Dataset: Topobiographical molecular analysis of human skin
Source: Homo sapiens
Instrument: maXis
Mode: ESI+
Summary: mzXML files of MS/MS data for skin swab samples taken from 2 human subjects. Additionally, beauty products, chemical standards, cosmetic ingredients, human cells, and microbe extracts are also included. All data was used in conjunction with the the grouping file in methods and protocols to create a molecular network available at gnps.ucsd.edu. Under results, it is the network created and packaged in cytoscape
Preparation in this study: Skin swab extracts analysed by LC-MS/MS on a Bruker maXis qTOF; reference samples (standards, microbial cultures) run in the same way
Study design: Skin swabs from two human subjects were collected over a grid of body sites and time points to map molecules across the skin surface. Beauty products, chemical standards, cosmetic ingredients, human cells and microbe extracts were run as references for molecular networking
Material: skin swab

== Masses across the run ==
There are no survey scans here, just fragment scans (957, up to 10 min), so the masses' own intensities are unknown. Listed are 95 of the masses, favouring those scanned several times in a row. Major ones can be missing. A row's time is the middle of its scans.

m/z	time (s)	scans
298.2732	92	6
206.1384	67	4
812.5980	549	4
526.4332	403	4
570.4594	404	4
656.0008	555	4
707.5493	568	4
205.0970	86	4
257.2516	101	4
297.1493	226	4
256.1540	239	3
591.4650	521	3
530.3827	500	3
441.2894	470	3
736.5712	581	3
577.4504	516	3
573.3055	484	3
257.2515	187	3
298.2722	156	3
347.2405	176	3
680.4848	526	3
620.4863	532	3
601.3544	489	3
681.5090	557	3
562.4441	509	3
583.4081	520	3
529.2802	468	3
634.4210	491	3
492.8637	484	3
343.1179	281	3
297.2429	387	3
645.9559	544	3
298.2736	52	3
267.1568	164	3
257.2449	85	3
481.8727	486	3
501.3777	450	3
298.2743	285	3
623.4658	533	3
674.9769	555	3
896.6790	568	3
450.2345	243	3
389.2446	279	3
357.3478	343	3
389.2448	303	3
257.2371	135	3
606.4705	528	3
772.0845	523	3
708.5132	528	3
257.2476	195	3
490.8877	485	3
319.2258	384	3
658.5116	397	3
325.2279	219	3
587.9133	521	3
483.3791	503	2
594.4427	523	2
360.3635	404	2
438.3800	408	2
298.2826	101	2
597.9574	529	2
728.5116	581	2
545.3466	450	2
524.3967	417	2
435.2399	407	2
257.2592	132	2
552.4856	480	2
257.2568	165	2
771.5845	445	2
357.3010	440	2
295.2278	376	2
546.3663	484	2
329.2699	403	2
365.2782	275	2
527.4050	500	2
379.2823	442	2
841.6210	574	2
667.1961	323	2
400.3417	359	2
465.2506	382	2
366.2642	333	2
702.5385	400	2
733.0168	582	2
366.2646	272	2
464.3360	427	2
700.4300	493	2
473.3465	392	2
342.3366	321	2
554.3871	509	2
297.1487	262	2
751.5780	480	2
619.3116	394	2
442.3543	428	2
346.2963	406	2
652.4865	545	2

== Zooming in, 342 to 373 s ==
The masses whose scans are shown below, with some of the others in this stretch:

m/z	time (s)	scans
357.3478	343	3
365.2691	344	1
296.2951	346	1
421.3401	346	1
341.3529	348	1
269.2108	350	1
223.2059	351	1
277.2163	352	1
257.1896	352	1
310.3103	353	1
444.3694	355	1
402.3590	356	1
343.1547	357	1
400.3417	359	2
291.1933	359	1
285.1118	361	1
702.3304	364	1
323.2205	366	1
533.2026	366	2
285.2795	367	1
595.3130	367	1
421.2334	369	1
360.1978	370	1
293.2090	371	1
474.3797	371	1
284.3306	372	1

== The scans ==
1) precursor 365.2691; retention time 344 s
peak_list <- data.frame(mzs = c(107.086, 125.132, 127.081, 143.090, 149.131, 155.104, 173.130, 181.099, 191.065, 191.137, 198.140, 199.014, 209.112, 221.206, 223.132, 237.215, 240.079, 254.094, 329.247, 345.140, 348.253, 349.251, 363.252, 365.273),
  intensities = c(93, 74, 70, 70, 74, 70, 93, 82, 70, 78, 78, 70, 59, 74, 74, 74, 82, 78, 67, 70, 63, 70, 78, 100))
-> Precursor loses 2 H2O to 329.247. Ion formula probably C22H37O4+. A better scan would help confirm this.

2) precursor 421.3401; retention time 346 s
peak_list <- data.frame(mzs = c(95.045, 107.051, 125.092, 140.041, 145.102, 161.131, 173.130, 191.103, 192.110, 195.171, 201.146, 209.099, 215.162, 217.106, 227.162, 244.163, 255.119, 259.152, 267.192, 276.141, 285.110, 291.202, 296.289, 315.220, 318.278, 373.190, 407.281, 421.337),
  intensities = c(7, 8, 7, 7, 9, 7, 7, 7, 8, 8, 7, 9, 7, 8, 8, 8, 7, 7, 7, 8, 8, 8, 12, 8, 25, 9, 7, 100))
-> Composition C23H46N2NaO3+; not identified further. Another ion of the same compound would help confirm this.

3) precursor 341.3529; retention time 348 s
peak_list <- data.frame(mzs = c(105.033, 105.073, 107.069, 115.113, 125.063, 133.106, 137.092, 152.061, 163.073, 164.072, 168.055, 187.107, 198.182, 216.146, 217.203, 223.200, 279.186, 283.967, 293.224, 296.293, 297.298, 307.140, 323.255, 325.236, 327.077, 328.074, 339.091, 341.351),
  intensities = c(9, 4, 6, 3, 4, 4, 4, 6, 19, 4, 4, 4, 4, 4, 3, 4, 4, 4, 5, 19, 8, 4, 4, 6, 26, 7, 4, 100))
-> Precursor loses C2H7N to 296.293. Ion formula probably C21H45N2O+. A better scan would help confirm this.

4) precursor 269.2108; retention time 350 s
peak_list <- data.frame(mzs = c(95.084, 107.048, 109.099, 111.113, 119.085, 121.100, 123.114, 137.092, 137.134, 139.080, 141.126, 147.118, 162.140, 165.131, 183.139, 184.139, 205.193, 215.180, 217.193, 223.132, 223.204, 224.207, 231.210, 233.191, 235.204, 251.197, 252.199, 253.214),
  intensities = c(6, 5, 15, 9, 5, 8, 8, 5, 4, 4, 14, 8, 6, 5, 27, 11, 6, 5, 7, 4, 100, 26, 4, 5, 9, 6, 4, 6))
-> Precursor loses CH2O2 to 223.204. Ion formula probably C16H29O3+.

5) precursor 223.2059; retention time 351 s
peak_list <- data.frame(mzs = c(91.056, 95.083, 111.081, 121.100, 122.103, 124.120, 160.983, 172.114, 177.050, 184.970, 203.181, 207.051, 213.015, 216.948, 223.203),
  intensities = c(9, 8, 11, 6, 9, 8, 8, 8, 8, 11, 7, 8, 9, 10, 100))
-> Ion formula probably C15H27O+.

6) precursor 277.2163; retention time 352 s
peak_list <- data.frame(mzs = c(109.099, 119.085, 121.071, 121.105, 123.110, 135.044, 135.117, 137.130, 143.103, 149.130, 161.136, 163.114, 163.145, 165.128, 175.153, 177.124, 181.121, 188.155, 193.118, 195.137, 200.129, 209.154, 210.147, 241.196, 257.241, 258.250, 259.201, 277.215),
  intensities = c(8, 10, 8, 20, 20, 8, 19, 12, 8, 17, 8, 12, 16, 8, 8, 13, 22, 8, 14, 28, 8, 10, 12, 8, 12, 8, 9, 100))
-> Precursor loses 2 H2O to 241.196, C5H8 to 209.154. Ion formula probably C18H29O2+.

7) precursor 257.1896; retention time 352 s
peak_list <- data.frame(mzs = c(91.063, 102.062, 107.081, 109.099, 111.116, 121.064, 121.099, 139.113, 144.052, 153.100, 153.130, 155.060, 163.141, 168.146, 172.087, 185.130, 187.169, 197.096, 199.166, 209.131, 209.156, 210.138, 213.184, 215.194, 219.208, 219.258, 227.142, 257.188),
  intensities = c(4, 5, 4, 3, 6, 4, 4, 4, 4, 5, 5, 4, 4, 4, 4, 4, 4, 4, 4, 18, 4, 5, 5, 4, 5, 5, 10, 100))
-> Ion formula probably C18H25O+.

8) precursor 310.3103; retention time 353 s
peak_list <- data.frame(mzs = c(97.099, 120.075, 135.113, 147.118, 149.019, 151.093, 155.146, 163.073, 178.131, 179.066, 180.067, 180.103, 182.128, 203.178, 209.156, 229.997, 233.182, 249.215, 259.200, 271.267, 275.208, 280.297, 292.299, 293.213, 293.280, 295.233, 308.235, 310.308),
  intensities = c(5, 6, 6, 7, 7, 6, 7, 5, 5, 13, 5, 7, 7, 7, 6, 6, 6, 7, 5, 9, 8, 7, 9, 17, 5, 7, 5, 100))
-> Precursor loses NH3 to 293.280, H2O to 292.299, CH2O to 280.297. Ion formula probably C20H40NO+. Another ion of the same compound would help confirm this.

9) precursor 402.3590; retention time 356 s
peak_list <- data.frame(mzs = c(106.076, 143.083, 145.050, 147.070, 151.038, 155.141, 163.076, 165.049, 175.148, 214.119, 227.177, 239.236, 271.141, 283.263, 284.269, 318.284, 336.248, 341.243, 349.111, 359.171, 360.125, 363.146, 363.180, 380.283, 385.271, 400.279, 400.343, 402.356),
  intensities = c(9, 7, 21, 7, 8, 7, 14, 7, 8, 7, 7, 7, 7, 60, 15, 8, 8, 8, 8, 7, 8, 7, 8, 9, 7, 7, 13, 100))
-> Composition C23H48NO4+; not identified further. A better scan would help confirm this.

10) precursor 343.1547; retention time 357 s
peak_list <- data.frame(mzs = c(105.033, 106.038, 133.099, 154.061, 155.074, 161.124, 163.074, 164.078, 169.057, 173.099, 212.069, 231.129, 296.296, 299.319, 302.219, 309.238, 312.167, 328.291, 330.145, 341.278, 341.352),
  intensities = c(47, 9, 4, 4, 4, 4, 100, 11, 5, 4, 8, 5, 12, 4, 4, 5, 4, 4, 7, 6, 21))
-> Likely Di(propylene glycol) dibenzoate, CC(COCC(C)OC(=O)c1ccccc1)OC(=O)c1ccccc1 or a close isomer (C20H22O5, [M+H]+). Class: Benzene and substituted derivatives.
Structure candidates for C20H22O5 [M+H]+, most likely first: Di(propylene glycol) dibenzoate, CC(COCC(C)OC(=O)c1ccccc1)OC(=O)c1ccccc1 (43%); 3-(3-benzoyloxypropoxy)propyl benzoate, O=C(OCCCOCCCOC(=O)c1ccccc1)c1ccccc1 (9%); 2-(2-benzoyloxypropoxy)propyl benzoate, CC(COC(=O)c1ccccc1)OCC(C)OC(=O)c1ccccc1 (8%); none of these (40%)

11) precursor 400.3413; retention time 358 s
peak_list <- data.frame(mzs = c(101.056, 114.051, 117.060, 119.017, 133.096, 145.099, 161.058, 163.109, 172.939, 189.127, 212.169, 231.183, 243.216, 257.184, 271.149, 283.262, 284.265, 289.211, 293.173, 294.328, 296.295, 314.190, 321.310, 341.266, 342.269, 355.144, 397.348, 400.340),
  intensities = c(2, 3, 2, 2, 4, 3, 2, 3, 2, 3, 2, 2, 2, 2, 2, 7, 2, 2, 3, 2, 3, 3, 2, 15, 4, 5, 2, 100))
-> Precursor loses C3H9N to 341.266. Assigned ions: 341.266 C20H37O4+, 283.262 C18H35O2+. Ion formula probably C23H46NO4+.

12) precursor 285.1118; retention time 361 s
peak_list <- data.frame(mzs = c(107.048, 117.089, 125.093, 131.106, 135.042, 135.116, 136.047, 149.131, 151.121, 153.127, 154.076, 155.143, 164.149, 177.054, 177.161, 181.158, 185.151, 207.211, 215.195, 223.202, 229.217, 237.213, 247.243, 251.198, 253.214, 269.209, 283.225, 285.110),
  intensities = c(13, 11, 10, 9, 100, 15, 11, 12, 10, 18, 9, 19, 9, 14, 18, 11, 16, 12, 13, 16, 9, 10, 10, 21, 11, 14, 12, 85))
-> Ion formula probably C17H17O4+.

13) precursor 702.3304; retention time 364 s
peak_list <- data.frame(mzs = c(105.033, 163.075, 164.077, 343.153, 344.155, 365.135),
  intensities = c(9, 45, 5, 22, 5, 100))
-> Tentatively Di(propylene glycol) dibenzoate, CC(COCC(C)OC(=O)c1ccccc1)OC(=O)c1ccccc1 or a related isomer (C20H22O5, [2M+NH4]+). Another ion of the same compound would help confirm this.

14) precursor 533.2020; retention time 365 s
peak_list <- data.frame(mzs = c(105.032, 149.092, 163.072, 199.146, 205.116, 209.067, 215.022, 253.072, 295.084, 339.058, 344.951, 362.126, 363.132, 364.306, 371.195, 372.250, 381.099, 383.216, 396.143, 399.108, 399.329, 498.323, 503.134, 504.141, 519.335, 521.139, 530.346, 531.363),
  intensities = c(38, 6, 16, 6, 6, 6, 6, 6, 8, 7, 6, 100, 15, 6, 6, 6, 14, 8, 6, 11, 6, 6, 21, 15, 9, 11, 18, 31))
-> [M+H]+ of C26H25FN8O4, probably C#CCN(Cc1cc2c(=O)[nH]c(C)nc2cc1C)c1ccc(C(=O)NC(CCc2nn[nH]n2)C(=O)O)c(F)c1. A better scan would help confirm this.
Structure candidates for C26H25FN8O4 [M+H]+, most likely first: C#CCN(Cc1cc2c(=O)[nH]c(C)nc2cc1C)c1ccc(C(=O)NC(CCc2nn[nH]n2)C(=O)O)c(F)c1 (71%); none of these (29%)

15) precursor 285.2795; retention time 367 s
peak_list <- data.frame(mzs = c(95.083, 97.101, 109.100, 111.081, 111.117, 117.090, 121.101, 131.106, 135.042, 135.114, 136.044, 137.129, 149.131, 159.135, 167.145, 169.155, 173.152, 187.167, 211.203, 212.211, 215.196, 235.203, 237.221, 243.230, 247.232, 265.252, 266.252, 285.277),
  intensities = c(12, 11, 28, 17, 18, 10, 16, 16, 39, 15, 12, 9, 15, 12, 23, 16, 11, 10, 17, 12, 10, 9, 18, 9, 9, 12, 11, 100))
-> Precursor loses C3H6 to 243.230. Ion formula probably C18H37O2+. A better scan would help confirm this.

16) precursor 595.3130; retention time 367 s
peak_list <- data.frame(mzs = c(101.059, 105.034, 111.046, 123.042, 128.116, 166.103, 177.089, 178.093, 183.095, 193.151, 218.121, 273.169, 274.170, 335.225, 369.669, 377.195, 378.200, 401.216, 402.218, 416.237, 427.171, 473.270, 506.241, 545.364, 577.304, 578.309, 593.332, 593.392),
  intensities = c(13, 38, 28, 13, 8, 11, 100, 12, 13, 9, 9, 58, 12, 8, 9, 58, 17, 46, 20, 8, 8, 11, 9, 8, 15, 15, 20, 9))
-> Precursor loses H2O to 577.304. Assigned ions: 377.195 C21H29O6+, 273.169 C14H25O5+, 177.089 C11H13O2+. Ion formula probably C31H47O11+.

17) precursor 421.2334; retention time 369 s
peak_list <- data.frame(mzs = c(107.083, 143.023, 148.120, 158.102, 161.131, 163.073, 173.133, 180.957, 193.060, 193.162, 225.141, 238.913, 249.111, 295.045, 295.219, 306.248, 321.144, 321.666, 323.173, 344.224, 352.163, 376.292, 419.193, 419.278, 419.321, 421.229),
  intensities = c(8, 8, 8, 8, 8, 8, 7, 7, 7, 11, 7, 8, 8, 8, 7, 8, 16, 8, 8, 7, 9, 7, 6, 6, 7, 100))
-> Composition C18H39NaO7P+; not identified further. A better scan would help confirm this.

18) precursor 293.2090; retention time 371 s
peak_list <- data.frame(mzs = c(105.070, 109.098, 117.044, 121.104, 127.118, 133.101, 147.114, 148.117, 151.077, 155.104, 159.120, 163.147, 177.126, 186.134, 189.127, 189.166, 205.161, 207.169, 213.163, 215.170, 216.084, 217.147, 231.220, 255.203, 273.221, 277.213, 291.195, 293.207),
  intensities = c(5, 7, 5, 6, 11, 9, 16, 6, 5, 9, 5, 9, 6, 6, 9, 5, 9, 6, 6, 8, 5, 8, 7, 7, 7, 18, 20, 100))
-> Ion formula probably C18H29O3+. A better scan would help confirm this.

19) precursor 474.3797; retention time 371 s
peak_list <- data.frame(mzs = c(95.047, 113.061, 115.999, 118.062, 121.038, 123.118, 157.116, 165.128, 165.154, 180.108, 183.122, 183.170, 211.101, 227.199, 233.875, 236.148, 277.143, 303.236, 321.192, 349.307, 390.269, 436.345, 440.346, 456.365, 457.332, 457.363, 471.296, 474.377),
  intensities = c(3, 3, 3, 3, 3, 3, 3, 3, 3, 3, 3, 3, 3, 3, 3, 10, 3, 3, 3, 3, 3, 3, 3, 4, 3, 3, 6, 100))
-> Precursor loses H2O to 456.365. Ion formula probably C26H52NO6+. A better scan would help confirm this.

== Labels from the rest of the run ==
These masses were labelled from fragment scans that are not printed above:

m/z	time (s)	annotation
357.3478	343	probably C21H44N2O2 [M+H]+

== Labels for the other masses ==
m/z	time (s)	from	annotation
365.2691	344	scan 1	tentatively C22H37O4+
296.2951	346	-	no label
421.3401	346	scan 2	probably C23H46N2NaO3+
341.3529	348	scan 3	tentatively C21H45N2O+
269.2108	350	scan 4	tentatively C16H29O3+
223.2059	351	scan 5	tentatively C15H27O+
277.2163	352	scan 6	tentatively C18H29O2+
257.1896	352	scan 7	tentatively C18H25O+
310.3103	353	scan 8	tentatively C20H40NO+
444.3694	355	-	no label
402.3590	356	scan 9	probably C23H48NO4+
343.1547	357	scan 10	likely Di(propylene glycol) dibenzoate or an isomer, C20H22O5 [M+H]+, usually a lab contaminant
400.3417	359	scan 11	tentatively C23H46NO4+
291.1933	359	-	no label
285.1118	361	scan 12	tentatively C17H17O4+
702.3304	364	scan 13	tentatively Di(propylene glycol) dibenzoate or an isomer, C20H22O5 [2M+NH4]+, usually a lab contaminant
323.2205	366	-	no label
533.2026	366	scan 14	likely C#CCN(Cc1cc2c(=O)[nH]c(C)nc2cc1C)c1ccc(C(=O)NC(CCc2nn[nH]n2)C(=O)O)c(F)c1, C26H25FN8O4 [M+H]+
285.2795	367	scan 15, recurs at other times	tentatively C18H37O2+ (perhaps background, or a peak's tail)
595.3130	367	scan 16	tentatively C31H47O11+
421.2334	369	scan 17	probably C18H39NaO7P+
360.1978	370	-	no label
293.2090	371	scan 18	tentatively C18H29O3+
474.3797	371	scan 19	tentatively C26H52NO6+
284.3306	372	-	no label